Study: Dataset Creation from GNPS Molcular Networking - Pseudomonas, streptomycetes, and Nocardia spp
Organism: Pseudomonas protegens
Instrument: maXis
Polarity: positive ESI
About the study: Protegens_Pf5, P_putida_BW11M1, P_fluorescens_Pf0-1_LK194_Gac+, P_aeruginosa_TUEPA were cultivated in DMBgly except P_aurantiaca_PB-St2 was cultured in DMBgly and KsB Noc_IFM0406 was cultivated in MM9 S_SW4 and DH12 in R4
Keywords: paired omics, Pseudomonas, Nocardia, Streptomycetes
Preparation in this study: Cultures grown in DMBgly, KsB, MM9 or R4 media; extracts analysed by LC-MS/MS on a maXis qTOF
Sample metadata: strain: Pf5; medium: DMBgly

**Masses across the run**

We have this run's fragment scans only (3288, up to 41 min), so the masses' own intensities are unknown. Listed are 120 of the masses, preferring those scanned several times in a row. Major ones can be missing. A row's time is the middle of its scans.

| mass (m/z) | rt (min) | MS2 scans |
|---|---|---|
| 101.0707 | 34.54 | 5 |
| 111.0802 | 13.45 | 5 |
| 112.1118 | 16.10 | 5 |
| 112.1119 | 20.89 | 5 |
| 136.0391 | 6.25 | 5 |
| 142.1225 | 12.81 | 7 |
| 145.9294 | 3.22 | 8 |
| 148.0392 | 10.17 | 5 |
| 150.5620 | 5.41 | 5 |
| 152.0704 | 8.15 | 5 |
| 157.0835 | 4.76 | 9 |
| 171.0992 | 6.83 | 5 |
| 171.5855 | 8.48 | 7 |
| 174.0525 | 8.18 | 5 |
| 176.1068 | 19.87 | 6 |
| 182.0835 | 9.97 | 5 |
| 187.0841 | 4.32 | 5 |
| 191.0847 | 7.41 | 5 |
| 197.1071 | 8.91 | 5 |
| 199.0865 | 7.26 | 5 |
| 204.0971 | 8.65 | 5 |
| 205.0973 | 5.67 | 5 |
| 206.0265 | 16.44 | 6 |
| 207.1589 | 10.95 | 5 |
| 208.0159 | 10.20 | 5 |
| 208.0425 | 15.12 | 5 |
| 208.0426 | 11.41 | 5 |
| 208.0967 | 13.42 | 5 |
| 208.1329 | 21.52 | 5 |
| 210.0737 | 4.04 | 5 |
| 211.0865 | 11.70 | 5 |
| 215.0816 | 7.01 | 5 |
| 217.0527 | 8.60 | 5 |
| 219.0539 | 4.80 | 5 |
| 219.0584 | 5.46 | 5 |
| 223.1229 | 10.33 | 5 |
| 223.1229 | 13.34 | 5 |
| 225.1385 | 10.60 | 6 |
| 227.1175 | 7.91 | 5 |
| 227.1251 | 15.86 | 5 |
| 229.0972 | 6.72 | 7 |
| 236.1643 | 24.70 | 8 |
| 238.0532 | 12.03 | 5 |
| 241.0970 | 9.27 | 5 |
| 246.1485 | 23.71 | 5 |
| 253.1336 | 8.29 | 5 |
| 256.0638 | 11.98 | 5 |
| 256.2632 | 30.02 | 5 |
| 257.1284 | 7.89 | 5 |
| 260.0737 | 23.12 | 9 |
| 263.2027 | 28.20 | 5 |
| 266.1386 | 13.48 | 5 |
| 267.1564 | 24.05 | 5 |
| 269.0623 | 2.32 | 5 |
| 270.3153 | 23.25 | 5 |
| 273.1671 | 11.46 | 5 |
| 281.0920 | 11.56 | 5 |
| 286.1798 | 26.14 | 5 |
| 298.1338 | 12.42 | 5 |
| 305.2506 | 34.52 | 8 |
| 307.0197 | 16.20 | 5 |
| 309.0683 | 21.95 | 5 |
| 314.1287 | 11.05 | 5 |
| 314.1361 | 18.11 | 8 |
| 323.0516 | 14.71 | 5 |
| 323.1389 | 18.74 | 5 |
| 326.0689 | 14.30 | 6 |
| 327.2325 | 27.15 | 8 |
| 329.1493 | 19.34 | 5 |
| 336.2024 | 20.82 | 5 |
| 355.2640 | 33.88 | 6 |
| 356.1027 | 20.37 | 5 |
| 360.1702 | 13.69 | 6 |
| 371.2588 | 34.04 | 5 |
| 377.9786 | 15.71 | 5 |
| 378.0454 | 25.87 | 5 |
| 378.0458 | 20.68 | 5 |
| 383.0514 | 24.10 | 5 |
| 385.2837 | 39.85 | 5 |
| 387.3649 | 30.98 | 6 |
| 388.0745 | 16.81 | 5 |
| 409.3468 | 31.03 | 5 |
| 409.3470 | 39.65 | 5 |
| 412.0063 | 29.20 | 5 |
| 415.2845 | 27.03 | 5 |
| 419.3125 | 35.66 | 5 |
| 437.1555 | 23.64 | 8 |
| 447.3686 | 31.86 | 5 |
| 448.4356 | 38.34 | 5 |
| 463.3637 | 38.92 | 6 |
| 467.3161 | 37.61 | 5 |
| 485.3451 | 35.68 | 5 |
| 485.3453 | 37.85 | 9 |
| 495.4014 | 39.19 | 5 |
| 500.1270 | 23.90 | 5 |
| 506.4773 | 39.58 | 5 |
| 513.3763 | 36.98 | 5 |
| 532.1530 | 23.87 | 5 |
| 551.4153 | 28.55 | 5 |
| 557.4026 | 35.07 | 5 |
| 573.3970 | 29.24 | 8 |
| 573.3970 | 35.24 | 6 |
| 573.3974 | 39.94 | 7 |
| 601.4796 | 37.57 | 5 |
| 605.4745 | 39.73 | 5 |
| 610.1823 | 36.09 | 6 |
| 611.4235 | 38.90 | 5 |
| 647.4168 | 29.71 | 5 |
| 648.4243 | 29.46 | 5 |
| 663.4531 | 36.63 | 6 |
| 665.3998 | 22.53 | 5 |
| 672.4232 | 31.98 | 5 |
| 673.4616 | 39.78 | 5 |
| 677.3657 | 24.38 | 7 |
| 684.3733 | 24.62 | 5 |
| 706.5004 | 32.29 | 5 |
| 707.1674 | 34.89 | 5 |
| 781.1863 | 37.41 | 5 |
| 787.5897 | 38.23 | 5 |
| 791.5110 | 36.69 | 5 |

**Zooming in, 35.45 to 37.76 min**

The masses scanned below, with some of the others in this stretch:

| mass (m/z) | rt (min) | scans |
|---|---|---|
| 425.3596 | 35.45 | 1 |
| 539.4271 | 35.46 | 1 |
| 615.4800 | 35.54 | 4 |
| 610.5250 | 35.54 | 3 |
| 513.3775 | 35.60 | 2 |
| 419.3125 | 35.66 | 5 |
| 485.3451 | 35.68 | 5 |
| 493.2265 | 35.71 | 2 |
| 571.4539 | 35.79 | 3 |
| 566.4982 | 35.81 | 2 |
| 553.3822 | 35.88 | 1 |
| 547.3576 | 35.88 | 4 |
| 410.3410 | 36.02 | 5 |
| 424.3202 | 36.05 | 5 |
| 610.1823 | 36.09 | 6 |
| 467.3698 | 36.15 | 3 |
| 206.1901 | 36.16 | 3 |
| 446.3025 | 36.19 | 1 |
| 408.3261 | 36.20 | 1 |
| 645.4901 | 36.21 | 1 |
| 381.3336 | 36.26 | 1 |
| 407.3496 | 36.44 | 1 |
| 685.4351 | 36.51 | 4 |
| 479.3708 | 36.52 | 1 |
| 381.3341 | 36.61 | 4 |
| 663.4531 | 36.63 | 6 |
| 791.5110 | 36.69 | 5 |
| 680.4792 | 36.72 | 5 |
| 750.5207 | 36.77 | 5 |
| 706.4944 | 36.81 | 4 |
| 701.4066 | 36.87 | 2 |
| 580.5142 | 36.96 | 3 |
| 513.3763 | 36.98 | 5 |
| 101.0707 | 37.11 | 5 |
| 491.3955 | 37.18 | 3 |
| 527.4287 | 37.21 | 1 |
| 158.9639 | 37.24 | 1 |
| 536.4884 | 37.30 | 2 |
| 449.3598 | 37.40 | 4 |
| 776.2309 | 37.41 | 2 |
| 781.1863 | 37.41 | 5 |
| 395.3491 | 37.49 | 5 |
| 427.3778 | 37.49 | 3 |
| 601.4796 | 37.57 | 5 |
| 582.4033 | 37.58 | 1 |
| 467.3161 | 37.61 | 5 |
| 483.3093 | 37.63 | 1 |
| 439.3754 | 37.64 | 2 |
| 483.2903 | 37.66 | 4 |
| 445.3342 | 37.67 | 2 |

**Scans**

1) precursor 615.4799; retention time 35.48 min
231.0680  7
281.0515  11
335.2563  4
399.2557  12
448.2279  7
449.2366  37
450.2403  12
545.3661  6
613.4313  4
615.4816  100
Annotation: Ion formula probably C33H68NaO8+. Another ion of the same compound would help confirm this.

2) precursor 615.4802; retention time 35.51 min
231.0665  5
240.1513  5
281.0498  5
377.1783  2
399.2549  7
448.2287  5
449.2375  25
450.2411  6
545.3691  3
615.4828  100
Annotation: The ion is C33H68NaO8+. Another ion of the same compound would help confirm this.

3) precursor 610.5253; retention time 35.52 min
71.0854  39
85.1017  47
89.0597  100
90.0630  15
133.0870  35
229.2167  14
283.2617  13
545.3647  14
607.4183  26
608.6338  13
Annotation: Ion formula probably C33H72NO8+. The call may need more than this one scan. (p = 0.58).
Peak formulas, by exact mass: 71.0854 = C5H11+; 85.1017 = C6H13+; 229.2167 = C14H29O2+
Possible structures for C33H68O8 [M+NH4]+ (probability): CCCCCCCCCCCCOCC(C)OCC(C)OCC(C)OCC(C)OCC(C)OCC(C)OCC(C)O (in silico): 0.11; other: 0.89

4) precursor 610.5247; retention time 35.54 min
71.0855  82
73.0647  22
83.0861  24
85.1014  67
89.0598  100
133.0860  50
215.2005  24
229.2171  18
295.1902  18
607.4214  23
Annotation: Ion C33H72NO8+, likely [M+NH4]+ of C33H68O8; structure open. (p = 0.89). Likely class: Organooxygen compounds.
Peak formulas, by exact mass: 71.0855 = C5H11+; 73.0647 = C4H9O+; 83.0861 = C6H11+; 85.1014 = C6H13+; 215.2005 = C13H27O2+; 229.2171 = C14H29O2+; 295.1902 = C17H27O4+
Possible structures for C33H68O8 [M+NH4]+ (probability): CCCCCCCCCCOCCOCCOCCOCCOCCOCCOCCOCCCCCCCCC (in silico): 0.12; other: 0.88

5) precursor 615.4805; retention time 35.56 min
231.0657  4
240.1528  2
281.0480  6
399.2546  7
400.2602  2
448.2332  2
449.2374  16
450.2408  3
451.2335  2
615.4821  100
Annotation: Appears at about the same time as scan 4, and the two masses fit one molecule, C33H68O8, as [M+NH4]+ there and [M+Na]+ here. So this ion is probably C33H68NaO8+.

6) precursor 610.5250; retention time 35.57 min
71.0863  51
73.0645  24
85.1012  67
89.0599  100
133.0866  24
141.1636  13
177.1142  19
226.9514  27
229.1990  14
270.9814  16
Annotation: Ion C33H72NO8+, likely [M+NH4]+ of C33H68O8; structure open. (p = 0.89). Likely class: Organooxygen compounds.
Peak formulas, by exact mass: 71.0863 = C5H11+; 73.0645 = C4H9O+; 85.1012 = C6H13+; 141.1636 = C10H21+
Possible structures for C33H68O8 [M+NH4]+ (probability): CCCCCCCCCCOCCOCCOCCOCCOCCOCCOCCOCCCCCCCCC (in silico): 0.12; other: 0.88

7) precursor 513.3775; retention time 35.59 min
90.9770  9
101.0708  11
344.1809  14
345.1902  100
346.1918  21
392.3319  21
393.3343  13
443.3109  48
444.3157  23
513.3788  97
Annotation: By mass alone: 101.0708 C4H9N2O+. No formula scored well. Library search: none.

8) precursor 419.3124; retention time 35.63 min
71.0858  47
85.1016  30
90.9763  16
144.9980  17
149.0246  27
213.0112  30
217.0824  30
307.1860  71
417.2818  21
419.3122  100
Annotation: Ion formula probably C24H44NaO4+. A better scan would help confirm this.

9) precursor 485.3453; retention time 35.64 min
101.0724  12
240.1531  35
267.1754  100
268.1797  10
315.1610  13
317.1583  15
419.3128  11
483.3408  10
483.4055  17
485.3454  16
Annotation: Ion C26H54NaO2S2+, likely [M+Na]+ of C26H54O2S2; structure open. (p = 0.72).
Peak formulas, by exact mass: 267.1754 = C14H28NaOS+; 317.1583 = C14H30NaO2S2+; 485.3454 = precursor
Possible structures for C26H54O2S2 [M+Na]+ (probability): CCCCCCCCCCCCS(=O)CCS(=O)CCCCCCCCCCCC (in silico): 0.18; other: 0.82

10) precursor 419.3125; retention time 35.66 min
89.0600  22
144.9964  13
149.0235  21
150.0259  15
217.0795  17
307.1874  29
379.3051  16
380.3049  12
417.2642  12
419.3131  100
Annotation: Ion formula probably C24H44NaO4+.

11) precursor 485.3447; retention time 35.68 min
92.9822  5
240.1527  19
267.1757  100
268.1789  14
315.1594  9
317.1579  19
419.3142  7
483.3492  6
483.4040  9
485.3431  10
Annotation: Ion C26H54NaO2S2+, likely [M+Na]+ of C26H54O2S2; structure open. (p = 0.75).
Peak formulas, by exact mass: 92.9822 = C2H5S2+; 267.1757 = C14H28NaOS+; 317.1579 = C14H30NaO2S2+; 485.3431 = precursor
Possible structures for C26H54O2S2 [M+Na]+ (probability): CCCCCCCCCCCCS(=O)CCS(=O)CCCCCCCCCCCC (in silico): 0.18; other: 0.82

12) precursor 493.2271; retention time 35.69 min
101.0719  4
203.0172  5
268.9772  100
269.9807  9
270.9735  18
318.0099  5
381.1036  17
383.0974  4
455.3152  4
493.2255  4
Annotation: Candidate ion formulas, none certain: C22H37O12+ 0.48. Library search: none.

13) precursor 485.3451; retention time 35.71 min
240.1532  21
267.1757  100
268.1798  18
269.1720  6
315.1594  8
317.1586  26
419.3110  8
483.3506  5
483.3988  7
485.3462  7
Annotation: Ion C26H54NaO2S2+, likely [M+Na]+ of C26H54O2S2; structure open. (p = 0.75).
Peak formulas, by exact mass: 267.1757 = C14H28NaOS+; 317.1586 = C14H30NaO2S2+; 485.3462 = precursor
Possible structures for C26H54O2S2 [M+Na]+ (probability): CCCCCCCCCCCCS(=O)CCS(=O)CCCCCCCCCCCC (in silico): 0.18; other: 0.82

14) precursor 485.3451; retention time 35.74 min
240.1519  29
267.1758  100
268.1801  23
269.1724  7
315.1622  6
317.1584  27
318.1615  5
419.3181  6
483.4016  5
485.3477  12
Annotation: Ion C26H54NaO2S2+, likely [M+Na]+ of C26H54O2S2; structure open. (p = 0.75).
Peak formulas, by exact mass: 267.1758 = C14H28NaOS+; 317.1584 = C14H30NaO2S2+; 485.3477 = precursor
Possible structures for C26H54O2S2 [M+Na]+ (probability): CCCCCCCCCCCCS(=O)CCS(=O)CCCCCCCCCCCC (in silico): 0.18; other: 0.82

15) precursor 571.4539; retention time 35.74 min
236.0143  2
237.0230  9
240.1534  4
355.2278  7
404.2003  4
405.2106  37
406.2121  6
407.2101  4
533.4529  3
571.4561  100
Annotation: The ion is C31H64NaO7+. Another ion of the same compound would help confirm this.

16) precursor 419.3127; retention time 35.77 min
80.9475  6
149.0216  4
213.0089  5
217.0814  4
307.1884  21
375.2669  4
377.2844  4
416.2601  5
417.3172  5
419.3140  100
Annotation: Ion formula probably C24H44NaO4+.

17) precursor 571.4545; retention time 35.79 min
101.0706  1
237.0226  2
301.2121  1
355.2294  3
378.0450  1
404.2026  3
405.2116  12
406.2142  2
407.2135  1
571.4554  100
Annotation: The ion is C31H64NaO7+. Another ion of the same compound would help confirm this.

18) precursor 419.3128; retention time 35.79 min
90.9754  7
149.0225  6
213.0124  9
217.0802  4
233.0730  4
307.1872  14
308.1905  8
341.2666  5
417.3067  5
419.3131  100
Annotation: Ion formula probably C24H44NaO4+.

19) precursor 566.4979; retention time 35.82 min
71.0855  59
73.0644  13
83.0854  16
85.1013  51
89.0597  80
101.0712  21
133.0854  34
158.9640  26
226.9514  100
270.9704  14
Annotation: Ion C31H68NO7+, likely [M+NH4]+ of C31H64O7; structure open. (p = 0.95). Likely class: Organooxygen compounds.
Peak formulas, by exact mass: 71.0855 = C5H11+; 73.0644 = C4H9O+; 83.0854 = C6H11+; 85.1013 = C6H13+
Possible structures for C31H64O7 [M+NH4]+ (probability): CCCCCCCCCCOCCOCCOCCOCCOCCOCCOCCCCCCCCC (in silico): 0.10; other: 0.90

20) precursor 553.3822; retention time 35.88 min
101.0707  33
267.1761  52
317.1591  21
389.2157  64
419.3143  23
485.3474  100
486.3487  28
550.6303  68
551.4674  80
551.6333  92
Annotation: By mass alone: 101.0707 C4H9N2O+. No formula scored well. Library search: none.

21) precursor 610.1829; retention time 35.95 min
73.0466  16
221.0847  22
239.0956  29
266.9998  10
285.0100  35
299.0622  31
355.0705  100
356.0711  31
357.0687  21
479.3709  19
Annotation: Reads as siloxane background ion. (p = 0.95)

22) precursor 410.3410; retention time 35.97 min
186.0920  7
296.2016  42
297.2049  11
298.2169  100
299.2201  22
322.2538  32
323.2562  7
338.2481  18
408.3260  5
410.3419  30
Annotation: Ion formula probably C28H44NO+. (p = 0.68).
Peak formulas, by exact mass: 186.0920 = C12H12NO+; 296.2016 = C20H26NO+; 298.2169 = C20H28NO+; 322.2538 = C23H32N+ loss of C5H12O; 338.2481 = C23H32NO+ loss of C5H12; 410.3419 = precursor

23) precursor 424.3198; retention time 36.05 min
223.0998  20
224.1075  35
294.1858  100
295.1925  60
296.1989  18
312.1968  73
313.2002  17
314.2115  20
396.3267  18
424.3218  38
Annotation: Precursor loses CO to 396.3267. Candidate ion formulas, none certain: C28H42NO2+ 0.73. If C28H42NO2+: assigned product ions: 396.3267 C27H42NO+, 314.2115 C20H28NO2+, 312.1968 C20H26NO2+, 294.1858 C20H24NO+, 224.1075 C15H14NO+. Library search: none.

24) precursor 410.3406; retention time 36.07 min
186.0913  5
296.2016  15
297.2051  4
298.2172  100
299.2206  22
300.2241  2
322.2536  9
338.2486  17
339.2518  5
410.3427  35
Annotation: Ion formula probably C28H44NO+. (p = 0.68).
Peak formulas, by exact mass: 186.0913 = C12H12NO+; 296.2016 = C20H26NO+; 298.2172 = C20H28NO+; 322.2536 = C23H32N+ loss of C5H12O; 338.2486 = C23H32NO+ loss of C5H12; 410.3427 = precursor

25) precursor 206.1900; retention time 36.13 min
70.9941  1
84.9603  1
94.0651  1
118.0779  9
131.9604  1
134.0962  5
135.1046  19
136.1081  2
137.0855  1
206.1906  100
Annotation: Ion C14H24N+, likely [M+H]+ of C14H23N; structure open. (p = 0.90).
Peak formulas, by exact mass: 94.0651 = C6H8N+; 118.0779 = C9H10+•; 134.0962 = C9H12N+ loss of C5H12; 135.1046 = C9H13N+•; 206.1906 = precursor
Possible structures for C14H23N [M+H]+ (probability): 4-(2,4,4-trimethylpentan-2-yl)aniline, CC(C)(C)CC(C)(C)c1ccc(N)cc1: 0.10; 4-(2-methylheptan-2-yl)aniline, CCCCCC(C)(C)c1ccc(N)cc1: 0.05; other: 0.85

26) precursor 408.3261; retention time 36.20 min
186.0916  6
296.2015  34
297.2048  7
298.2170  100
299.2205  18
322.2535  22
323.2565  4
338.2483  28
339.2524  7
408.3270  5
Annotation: Ion C28H42NO+, likely [M+H]+ of C28H41NO; structure open. (p = 0.77).
Peak formulas, by exact mass: 186.0916 = C12H12NO+; 296.2015 = C20H26NO+; 298.2170 = C20H28NO+; 322.2535 = C23H32N+ loss of C5H10O; 338.2483 = C23H32NO+ loss of C5H10; 408.3270 = precursor

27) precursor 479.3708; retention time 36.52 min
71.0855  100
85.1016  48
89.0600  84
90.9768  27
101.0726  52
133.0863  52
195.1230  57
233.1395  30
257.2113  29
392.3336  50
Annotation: By mass alone: 133.0863 C6H13O3+, 89.0600 C4H9O2+, 85.1016 C6H13+, 71.0855 C5H11+. No formula scored well. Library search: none.

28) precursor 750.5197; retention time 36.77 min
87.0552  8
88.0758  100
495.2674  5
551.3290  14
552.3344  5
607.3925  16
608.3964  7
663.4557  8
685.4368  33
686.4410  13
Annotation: By mass alone: 88.0758 C4H10NO+, 87.0552 C3H7N2O+. Candidate ion formulas, none certain: C48H68N3O4+ 0.09. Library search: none.

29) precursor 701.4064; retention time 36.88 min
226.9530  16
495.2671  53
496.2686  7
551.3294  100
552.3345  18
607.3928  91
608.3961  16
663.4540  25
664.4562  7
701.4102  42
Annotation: Ion formula probably C42H63KO4P+. Another ion of the same compound would help confirm this.

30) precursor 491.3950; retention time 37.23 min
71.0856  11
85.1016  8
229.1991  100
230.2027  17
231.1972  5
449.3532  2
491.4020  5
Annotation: By mass alone: 85.1016 C6H13+, 71.0856 C5H11+. No formula scored well. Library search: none.

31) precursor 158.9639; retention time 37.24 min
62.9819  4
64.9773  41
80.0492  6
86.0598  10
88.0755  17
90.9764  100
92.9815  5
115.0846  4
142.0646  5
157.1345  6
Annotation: No formula scored well. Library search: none.

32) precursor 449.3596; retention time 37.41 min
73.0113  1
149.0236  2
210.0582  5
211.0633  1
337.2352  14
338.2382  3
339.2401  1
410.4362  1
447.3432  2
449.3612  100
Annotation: Ion C26H50NaO4+, likely [M+Na]+ of C26H50O4; structure open. (p = 0.73). Likely class: Fatty Acyls. A better scan would help confirm this.
Peak formulas, by exact mass: 337.2352 = C18H34NaO4+; 449.3612 = precursor
Possible structures for C26H50O4 [M+Na]+ (probability): Dioctyl sebacate, CCCCCCCCOC(=O)CCCCCCCCC(=O)OCCCCCCCC: 0.31; bis (2ethylhexyl) sebacate, CCCCC(CC)COC(=O)CCCCCCCCC(=O)OCC(CC)CCCC: 0.12; bis(6-methylheptyl) decanedioate, CC(C)CCCCCOC(=O)CCCCCCCCC(=O)OCCCCCC(C)C: 0.04; dioctan-2-yl decanedioate, CCCCCCC(C)OC(=O)CCCCCCCCC(=O)OC(C)CCCCCC: 0.03; other: 0.50

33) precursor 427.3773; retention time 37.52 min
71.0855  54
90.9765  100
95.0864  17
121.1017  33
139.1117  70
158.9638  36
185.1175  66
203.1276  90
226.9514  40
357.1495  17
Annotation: Ion C26H51O4+, likely [M+H]+ of C26H50O4; structure open. (p = 0.96). Likely class: Fatty Acyls.
Peak formulas, by exact mass: 71.0855 = C5H11+; 95.0864 = C7H11+; 121.1017 = C9H13+; 139.1117 = C9H15O+; 185.1175 = C10H17O3+; 203.1276 = C10H19O4+
Possible structures for C26H50O4 [M+H]+ (probability): Dioctyl sebacate, CCCCCCCCOC(=O)CCCCCCCCC(=O)OCCCCCCCC: 0.18; bis (2ethylhexyl) sebacate, CCCCC(CC)COC(=O)CCCCCCCCC(=O)OCC(CC)CCCC: 0.10; bis(2,2,4-trimethylpentyl) decanedioate, CC(C)CC(C)(C)COC(=O)CCCCCCCCC(=O)OCC(C)(C)CC(C)C: 0.06; bis(6-methylheptyl) decanedioate, CC(C)CCCCCOC(=O)CCCCCCCCC(=O)OCCCCCC(C)C: 0.04; other: 0.62

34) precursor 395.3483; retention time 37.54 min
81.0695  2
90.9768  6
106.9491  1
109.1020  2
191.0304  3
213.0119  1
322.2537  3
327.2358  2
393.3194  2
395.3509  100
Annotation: By mass alone: 109.1020 C8H13+, 81.0695 C6H9+. No formula scored well. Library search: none.

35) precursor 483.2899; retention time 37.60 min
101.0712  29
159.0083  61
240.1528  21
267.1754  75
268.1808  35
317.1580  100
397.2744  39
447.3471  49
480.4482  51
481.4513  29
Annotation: By mass alone: 101.0712 C4H9N2O+. No formula scored well. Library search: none.

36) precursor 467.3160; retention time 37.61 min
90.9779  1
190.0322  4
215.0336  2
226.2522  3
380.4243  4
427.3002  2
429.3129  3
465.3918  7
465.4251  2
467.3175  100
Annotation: No formula scored well. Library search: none.

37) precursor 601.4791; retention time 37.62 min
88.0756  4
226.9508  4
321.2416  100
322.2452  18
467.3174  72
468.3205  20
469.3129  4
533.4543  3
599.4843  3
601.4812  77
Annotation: Ion C36H66NaO5+, likely [M+Na]+ of C36H66O5; structure open.

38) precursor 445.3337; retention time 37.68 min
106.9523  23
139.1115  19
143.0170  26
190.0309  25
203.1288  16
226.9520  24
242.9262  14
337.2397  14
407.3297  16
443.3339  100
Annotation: No formula scored well. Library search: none.

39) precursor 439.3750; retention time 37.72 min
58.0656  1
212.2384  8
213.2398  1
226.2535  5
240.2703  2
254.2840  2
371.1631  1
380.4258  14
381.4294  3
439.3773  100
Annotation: By mass alone: 58.0656 C3H8N+. No formula scored well. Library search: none.

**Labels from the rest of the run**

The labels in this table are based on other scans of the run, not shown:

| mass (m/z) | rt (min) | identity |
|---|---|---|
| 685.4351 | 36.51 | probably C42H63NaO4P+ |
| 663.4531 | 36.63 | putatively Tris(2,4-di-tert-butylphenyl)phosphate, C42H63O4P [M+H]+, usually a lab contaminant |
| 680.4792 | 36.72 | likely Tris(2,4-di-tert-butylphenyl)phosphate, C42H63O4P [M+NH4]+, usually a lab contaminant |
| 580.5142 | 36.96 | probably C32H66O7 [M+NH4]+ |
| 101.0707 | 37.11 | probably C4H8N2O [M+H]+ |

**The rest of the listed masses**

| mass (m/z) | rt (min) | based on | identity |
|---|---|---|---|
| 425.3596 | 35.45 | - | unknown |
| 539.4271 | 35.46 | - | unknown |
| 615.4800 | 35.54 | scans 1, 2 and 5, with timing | probably [M+Na]+ of the molecule that gives 610.5250 (C33H68O8) |
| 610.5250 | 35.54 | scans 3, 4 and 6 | probably C33H68O8 [M+NH4]+ |
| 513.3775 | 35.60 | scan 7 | unknown |
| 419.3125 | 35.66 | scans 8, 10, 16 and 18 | tentatively C24H44NaO4+ |
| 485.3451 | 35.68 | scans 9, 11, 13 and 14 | probably C26H54O2S2 [M+Na]+ |
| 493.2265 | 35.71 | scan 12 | unknown |
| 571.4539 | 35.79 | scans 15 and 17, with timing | probably [M+Na]+ of the molecule that gives 566.4982 (C31H64O7) |
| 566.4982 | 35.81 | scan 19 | probably C31H64O7 [M+NH4]+ |
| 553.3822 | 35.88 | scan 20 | unknown |
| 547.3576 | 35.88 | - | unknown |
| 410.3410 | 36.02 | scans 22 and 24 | tentatively C28H44NO+ |
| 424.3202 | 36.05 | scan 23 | unknown |
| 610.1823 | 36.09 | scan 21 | probably a siloxane background ion |
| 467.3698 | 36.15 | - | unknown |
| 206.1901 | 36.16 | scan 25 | probably C14H23N [M+H]+ |
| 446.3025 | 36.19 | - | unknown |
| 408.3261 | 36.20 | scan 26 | probably C28H41NO [M+H]+ |
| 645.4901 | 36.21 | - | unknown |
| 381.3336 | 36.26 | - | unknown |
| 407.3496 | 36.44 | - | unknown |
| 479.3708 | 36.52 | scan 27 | unknown |
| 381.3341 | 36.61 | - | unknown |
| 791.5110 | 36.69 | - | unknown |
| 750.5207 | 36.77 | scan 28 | unknown |
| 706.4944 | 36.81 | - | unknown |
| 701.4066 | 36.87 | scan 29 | tentatively C42H63KO4P+ |
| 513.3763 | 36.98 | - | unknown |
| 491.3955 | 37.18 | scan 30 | unknown |
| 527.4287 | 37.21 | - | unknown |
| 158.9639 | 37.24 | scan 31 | unknown |
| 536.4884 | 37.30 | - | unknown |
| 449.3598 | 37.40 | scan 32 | probably C26H50O4 [M+Na]+ |
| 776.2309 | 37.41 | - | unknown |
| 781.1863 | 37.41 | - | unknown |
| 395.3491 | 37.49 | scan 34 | unknown |
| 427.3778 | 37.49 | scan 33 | probably C26H50O4 [M+H]+ |
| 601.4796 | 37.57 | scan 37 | probably C36H66O5 [M+Na]+ |
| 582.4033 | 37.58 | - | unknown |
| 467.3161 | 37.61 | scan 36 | unknown |
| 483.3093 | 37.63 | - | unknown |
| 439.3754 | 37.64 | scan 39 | unknown |
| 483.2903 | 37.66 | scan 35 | unknown |
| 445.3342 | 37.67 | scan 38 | unknown |

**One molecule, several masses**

- At 35.54 min, 2 masses probably come from one molecule, C33H68O8: 610.5250 [M+NH4]+ and 615.4800 [M+Na]+.
- At 35.81 min, 2 masses probably come from one molecule, C31H64O7: 566.4982 [M+NH4]+ and 571.4539 [M+Na]+.